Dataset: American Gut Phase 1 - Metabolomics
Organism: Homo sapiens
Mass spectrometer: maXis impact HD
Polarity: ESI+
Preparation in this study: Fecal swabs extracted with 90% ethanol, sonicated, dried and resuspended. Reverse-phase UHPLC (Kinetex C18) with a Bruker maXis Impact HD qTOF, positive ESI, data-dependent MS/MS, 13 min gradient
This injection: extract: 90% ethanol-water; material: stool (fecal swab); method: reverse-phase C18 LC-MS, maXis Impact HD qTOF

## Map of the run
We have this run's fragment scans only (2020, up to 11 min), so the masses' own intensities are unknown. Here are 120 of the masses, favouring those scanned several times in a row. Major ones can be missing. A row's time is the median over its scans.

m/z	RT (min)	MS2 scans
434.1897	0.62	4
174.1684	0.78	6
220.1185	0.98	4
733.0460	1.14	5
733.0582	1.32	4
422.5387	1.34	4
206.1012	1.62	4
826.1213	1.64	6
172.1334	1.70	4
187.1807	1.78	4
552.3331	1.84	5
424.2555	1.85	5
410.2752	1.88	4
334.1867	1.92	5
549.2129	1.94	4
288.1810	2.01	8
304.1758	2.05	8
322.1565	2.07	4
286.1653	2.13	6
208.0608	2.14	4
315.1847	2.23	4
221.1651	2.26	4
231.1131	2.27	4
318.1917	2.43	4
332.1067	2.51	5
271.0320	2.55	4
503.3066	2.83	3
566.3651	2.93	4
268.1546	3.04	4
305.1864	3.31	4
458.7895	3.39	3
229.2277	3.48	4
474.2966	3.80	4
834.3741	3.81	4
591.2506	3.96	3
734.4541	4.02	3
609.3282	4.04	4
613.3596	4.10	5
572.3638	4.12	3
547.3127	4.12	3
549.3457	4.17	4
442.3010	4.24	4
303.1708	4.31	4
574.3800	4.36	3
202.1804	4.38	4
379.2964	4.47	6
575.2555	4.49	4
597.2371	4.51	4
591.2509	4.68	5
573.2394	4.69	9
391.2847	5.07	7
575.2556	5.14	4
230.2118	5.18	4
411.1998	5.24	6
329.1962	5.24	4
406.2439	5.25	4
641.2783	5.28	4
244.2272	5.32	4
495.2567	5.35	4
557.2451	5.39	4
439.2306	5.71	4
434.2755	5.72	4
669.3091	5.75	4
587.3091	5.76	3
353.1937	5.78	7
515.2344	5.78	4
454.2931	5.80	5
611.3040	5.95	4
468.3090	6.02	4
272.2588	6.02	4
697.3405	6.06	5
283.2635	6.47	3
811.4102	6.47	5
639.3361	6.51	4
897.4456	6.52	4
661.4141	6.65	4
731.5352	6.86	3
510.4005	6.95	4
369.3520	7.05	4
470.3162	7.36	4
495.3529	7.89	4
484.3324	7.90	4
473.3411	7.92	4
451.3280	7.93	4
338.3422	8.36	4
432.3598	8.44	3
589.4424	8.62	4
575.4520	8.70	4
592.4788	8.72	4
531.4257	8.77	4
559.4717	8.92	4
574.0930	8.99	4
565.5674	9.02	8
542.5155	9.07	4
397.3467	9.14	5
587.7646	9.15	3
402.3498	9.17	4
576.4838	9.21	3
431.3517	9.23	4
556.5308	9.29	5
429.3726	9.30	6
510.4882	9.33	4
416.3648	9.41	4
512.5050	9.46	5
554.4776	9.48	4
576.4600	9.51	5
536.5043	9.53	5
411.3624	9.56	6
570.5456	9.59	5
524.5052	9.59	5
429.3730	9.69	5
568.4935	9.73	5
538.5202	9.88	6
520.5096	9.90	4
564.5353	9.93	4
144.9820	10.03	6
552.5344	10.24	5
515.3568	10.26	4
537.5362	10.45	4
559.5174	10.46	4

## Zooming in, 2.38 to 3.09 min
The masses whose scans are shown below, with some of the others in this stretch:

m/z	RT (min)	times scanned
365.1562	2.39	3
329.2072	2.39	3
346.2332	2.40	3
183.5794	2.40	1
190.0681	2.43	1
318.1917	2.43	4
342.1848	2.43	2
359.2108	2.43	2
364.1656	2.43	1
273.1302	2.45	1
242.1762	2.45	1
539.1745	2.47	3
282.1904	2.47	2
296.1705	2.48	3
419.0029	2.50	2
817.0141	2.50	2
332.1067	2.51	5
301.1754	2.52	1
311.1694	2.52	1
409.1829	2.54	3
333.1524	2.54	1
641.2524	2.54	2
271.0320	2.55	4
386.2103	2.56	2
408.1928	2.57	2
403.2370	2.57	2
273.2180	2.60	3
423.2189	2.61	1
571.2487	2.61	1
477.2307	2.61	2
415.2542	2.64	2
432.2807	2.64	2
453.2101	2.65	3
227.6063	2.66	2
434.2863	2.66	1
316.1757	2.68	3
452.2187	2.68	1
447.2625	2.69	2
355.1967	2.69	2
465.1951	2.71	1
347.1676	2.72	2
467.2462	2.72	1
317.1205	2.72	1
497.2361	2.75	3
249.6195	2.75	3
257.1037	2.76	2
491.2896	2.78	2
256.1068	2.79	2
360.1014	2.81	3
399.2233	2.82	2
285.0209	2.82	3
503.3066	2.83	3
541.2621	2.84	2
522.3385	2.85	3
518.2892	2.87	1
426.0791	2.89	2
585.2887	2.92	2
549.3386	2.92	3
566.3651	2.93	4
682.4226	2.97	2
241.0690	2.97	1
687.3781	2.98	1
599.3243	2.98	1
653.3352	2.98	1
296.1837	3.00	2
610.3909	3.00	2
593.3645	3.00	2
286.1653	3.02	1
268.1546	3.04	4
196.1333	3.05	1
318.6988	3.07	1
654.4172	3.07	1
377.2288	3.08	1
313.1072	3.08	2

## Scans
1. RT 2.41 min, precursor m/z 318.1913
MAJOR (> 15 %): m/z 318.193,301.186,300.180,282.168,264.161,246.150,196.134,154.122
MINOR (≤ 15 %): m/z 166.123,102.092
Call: Precursor loses H2O to 300.180. Small ions: 166.123 C10H16NO+.

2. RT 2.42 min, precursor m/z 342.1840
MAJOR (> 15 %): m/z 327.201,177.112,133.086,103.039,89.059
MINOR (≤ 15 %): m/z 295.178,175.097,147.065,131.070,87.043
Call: Likely magnesium adduct ion: MgC18H28N3S+. Confidence 0.64.

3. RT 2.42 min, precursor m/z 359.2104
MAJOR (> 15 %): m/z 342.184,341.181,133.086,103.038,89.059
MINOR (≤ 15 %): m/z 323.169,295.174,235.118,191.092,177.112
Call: Likely magnesium adduct ion: MgC17H35O4S+. Confidence 0.81.

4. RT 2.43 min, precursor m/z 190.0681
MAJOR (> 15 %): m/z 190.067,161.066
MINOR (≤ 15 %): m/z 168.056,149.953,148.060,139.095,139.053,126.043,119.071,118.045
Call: Small ions: 148.060 C5H10NO4+.

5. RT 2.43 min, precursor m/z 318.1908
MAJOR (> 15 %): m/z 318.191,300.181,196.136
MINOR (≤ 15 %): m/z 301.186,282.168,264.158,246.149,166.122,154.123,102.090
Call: Ion C15H28NO6+, likely [M+H]+ of C15H27NO6; structure open. A better scan would help confirm this. Confidence 0.72.
Peak assignments:
- 318.191 = C15H28NO6+ (precursor)
- 300.181 = C15H26NO5+ loss of H2O
- 264.158 = C15H22NO3+ loss of 3 H2O
- 246.149 = C15H20NO2+
- 166.122 = C10H16NO+
- 154.123 = C9H16NO+
- 102.090 = C5H12NO+

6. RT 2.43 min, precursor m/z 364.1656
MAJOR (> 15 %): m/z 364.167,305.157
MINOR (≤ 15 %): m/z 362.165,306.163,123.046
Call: Ion formula probably C21H22N3O3+.

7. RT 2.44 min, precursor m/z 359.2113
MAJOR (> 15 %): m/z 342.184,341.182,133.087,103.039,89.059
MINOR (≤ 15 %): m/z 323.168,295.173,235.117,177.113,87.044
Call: Likely magnesium adduct ion: MgC17H35O4S+. Confidence 0.81.

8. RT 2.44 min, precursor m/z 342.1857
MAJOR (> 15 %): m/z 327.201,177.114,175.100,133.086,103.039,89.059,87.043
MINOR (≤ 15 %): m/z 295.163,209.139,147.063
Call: Likely magnesium adduct ion: MgC18H28N3S+. Confidence 0.64.

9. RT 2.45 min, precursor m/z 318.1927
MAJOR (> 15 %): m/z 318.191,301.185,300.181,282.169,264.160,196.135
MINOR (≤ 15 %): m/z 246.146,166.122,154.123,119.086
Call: Ion C15H28NO6+, likely [M+H]+ of C15H27NO6; structure open.

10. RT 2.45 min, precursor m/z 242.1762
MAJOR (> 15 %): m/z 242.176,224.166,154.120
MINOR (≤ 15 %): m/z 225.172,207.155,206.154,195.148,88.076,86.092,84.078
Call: Precursor loses H2O to 224.166, 2 H2O to 206.154. Small ions: 88.076 C4H10NO+.

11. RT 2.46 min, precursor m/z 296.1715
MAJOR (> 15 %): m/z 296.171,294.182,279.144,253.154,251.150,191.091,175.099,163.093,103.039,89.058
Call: Ion formula probably C12H26NO7+. A better scan would help confirm this. Confidence 0.79.
Peak assignments:
- 296.171 = C12H26NO7+ (precursor)
- 279.144 = C12H23O7+ loss of NH3
- 191.091 = C8H15O5+
- 175.099 = C11H13NO+•
- 103.039 = C4H7O3+

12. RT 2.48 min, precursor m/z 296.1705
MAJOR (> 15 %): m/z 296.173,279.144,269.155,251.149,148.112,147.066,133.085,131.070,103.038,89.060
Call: Precursor loses NH3 to 279.144, CH3NO to 251.149. Small ions: 147.066 C7H7N4+, 89.060 C4H9O2+.

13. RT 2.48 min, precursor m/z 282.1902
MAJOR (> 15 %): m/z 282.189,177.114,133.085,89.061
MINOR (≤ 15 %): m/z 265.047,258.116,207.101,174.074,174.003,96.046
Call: Ion formula probably C12H28NO6+. A better scan would help confirm this.

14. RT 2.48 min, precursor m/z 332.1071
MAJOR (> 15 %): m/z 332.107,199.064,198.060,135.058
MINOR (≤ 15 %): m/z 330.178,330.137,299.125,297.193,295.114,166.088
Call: Ion formula probably C16H18N3O3S+. A better scan would help confirm this.

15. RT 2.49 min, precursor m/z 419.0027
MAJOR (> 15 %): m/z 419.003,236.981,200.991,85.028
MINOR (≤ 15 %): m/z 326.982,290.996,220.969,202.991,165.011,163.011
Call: Small ions: 85.028 C4H5O2+.

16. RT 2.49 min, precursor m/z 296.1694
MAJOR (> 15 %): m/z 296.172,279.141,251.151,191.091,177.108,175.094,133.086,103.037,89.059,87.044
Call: Ion formula probably C12H26NO7+. A better scan would help confirm this.

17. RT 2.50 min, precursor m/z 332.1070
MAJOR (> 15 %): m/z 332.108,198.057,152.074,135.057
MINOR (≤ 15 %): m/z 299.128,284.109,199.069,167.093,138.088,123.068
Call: Small ions: 167.093 C7H11N4O+.

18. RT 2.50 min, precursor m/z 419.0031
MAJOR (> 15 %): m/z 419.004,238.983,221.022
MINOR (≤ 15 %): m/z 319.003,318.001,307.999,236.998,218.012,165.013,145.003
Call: Ion formula probably C12H19Cl3NaO8+. A better scan would help confirm this.

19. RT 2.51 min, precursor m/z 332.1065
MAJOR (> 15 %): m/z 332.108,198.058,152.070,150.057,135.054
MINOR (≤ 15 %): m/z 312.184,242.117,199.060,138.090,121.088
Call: Candidate ion formulas, none certain: C16H18N3O3S+, score 0.22.

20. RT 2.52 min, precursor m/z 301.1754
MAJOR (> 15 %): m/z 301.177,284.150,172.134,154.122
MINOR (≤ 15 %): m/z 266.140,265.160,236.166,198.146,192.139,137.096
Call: Precursor loses NH3 to 284.150. Small ions: 154.122 C9H16NO+, 137.096 C9H13O+.

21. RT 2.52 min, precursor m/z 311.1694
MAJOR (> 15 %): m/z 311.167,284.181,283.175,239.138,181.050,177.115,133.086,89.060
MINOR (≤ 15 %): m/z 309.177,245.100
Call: [M+H]+ of C13H26O8; best candidate, uncertain: O=COCCOCCOCCOCCOCCOCCO. A better scan would help confirm this. Confidence 0.54.
Structure candidates for C13H26O8 [M+H]+, most likely first:
- O=COCCOCCOCCOCCOCCOCCO (0.54)
- something else (0.46)
Peak assignments:
- 311.167 = C13H27O8+ (precursor)
- 283.175 = C12H27O7+ loss of CO
- 133.086 = C6H13O3+
- 89.060 = C4H9O2+

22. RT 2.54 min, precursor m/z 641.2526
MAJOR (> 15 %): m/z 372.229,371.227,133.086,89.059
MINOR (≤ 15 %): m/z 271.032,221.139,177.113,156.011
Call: Small ions: 133.086 C6H13O3+, 89.059 C4H9O2+.

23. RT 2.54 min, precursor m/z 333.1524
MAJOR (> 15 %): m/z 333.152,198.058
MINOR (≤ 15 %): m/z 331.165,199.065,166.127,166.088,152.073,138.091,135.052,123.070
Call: Comes out with scan 21, and together they fit one molecule, C13H26O8, as [M+H]+ there and [M+Na]+ here. That would make the ion C13H26NaO8+.

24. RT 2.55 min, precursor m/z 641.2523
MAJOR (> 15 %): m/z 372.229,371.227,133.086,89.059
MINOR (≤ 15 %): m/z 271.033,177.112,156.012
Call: Small ions: 133.086 C6H13O3+, 89.059 C4H9O2+.

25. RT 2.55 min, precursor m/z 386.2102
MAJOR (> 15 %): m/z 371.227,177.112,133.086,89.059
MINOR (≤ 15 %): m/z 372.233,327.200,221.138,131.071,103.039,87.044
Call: Likely magnesium adduct ion: MgC13H34N2O9+. A better scan would help confirm this. Confidence 0.73.

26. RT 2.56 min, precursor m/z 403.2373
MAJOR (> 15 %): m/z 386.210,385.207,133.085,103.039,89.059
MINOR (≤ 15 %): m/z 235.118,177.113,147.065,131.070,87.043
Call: Likely magnesium adduct ion: MgC14H36N4O6Na+. Confidence 0.73.

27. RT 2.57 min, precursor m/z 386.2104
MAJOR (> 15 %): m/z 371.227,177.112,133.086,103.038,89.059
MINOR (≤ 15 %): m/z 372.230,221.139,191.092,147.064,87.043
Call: Likely magnesium adduct ion: MgC13H34N2O9+. A better scan would help confirm this. Confidence 0.73.

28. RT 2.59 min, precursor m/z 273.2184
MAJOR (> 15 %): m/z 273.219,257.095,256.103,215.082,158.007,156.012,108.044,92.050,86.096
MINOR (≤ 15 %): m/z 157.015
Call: Small ions: 86.096 C5H12N+.

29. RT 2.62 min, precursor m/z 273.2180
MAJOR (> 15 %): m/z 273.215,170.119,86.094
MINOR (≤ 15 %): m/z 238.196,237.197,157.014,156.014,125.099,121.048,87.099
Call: Precursor loses 2 H2O to 237.197.

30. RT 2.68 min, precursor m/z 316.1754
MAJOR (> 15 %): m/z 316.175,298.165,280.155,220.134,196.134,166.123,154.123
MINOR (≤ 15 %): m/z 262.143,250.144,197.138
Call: Ion C15H26NO6+, likely [M+H]+ of C15H25NO6; structure open. Confidence 0.86.
Peak assignments:
- 316.175 = C15H26NO6+ (precursor)
- 298.165 = C15H24NO5+ loss of H2O
- 262.143 = C15H20NO3+ loss of 3 H2O
- 250.144 = C14H20NO3+
- 220.134 = C13H18NO2+
- 196.134 = C11H18NO2+
- 166.123 = C10H16NO+
- 154.123 = C9H16NO+

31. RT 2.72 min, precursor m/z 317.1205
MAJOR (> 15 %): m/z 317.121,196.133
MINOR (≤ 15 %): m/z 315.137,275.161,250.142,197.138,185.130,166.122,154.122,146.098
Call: Small ions: 154.122 C9H16NO+.

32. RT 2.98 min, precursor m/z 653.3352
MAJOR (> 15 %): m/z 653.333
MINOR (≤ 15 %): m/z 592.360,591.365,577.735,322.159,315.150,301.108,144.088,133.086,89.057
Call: Ion formula probably C28H54NaO15+. This ion alone may not settle the call.

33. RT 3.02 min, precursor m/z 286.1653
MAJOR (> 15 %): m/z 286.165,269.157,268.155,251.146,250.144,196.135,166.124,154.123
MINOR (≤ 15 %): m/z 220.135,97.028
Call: The ion is C14H24NO5+. This ion alone may not settle the call.

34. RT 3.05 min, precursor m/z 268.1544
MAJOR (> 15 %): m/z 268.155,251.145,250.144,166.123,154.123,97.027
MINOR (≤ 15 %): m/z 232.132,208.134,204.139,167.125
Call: Ion formula probably C14H22NO4+. This ion alone may not settle the call. Confidence 0.69.
Peak assignments:
- 268.155 = C14H22NO4+ (precursor)
- 250.144 = C14H20NO3+ loss of H2O
- 204.139 = C13H18NO+ loss of CH2O2 + H2O
- 166.123 = C10H16NO+
- 154.123 = C9H16NO+
- 97.027 = C5H5O2+

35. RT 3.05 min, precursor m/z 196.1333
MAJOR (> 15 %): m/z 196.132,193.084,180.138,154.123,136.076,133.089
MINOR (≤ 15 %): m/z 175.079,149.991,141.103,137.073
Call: The ion is C11H18NO2+. Confidence 0.95.
Peak assignments:
- 196.132 = C11H18NO2+ (precursor)
- 154.123 = C9H16NO+ loss of C2H2O
- 136.076 = C8H10NO+ loss of C3H8O

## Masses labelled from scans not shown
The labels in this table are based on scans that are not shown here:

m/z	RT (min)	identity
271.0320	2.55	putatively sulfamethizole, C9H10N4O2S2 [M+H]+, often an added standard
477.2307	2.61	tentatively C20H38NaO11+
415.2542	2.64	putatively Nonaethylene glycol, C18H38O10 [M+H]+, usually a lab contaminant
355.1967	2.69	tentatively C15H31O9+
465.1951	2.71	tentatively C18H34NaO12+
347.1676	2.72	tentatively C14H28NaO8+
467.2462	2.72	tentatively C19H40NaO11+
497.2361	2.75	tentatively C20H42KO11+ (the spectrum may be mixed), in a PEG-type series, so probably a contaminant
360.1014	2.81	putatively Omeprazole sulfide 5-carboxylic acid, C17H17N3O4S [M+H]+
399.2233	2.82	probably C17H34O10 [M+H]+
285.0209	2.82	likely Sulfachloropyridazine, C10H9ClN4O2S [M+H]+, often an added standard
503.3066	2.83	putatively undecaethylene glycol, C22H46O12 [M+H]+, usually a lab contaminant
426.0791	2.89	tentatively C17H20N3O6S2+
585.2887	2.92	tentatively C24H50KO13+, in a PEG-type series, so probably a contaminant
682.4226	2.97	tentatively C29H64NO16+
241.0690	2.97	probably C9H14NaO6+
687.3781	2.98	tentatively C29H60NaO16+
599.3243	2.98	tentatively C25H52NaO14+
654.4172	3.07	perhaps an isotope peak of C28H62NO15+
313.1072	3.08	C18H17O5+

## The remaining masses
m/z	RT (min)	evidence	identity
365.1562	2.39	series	probably an ethoxylated polymer, in a series 44.026 Da apart in neutral mass
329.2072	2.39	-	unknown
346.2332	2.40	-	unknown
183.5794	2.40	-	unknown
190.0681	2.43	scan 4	unknown
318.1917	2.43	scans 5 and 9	probably C15H27NO6 [M+H]+
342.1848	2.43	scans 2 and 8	probably a magnesium adduct ion
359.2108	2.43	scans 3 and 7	probably a magnesium adduct ion, in a PEG-type series, so probably a contaminant
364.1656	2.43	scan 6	tentatively C21H22N3O3+
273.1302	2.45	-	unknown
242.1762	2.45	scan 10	unknown
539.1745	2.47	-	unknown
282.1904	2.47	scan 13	tentatively C12H28NO6+
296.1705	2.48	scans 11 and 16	tentatively C12H26NO7+
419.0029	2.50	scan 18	tentatively C12H19Cl3NaO8+
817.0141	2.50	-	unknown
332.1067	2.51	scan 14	tentatively C16H18N3O3S+
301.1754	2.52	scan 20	unknown
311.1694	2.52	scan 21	tentatively O=COCCOCCOCCOCCOCCOCCO, C13H26O8 [M+H]+, usually a lab contaminant
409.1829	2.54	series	probably an ethoxylated polymer, in a series 44.026 Da apart in neutral mass
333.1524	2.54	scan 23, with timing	probably [M+Na]+ of the molecule that gives 311.1694 (tentatively O=COCCOCCOCCOCCOCCOCCO), usually a lab contaminant
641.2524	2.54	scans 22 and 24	unknown
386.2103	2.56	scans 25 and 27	probably a magnesium adduct ion
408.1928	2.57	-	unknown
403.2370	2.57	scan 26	probably a magnesium adduct ion, in a PEG-type series, so probably a contaminant
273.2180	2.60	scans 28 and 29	unknown
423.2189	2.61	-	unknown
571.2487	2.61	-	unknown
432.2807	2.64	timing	probably [M+NH4]+ of the molecule that gives 415.2542 (putatively Nonaethylene glycol), usually a lab contaminant
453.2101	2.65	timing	probably [M+K]+ of the molecule that gives 415.2542 (putatively Nonaethylene glycol), usually a lab contaminant
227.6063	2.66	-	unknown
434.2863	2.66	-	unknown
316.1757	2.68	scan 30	probably C15H25NO6 [M+H]+
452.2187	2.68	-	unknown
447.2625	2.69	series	probably an ethoxylated polymer, in a series 44.026 Da apart in neutral mass
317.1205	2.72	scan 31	unknown
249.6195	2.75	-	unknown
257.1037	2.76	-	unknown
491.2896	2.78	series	probably an ethoxylated polymer, in a series 44.026 Da apart in neutral mass
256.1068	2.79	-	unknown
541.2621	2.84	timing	probably [M+K]+ of the molecule that gives 503.3066 (putatively undecaethylene glycol), usually a lab contaminant
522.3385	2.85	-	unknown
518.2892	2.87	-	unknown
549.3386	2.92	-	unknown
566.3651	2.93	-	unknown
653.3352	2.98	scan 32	tentatively C28H54NaO15+
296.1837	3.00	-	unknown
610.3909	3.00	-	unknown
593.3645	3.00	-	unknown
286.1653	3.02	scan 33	probably C14H24NO5+
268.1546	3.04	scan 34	tentatively C14H22NO4+
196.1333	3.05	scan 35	C11H18NO2+
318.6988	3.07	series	probably an ethoxylated polymer, in a series 44.026 Da apart in neutral mass
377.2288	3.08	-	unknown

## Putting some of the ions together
- At 2.52 min, 2 masses probably come from one molecule, tentatively O=COCCOCCOCCOCCOCCOCCO (C13H26O8), usually a lab contaminant: 311.1694 [M+H]+ and 333.1524 [M+Na]+.
- At 2.64 min, 3 masses probably come from one molecule, putatively Nonaethylene glycol (C18H38O10), usually a lab contaminant: 415.2542 [M+H]+, 432.2807 [M+NH4]+ and 453.2101 [M+K]+.
- At 2.83 min, 2 masses probably come from one molecule, putatively undecaethylene glycol (C22H46O12), usually a lab contaminant: 503.3066 [M+H]+ and 541.2621 [M+K]+.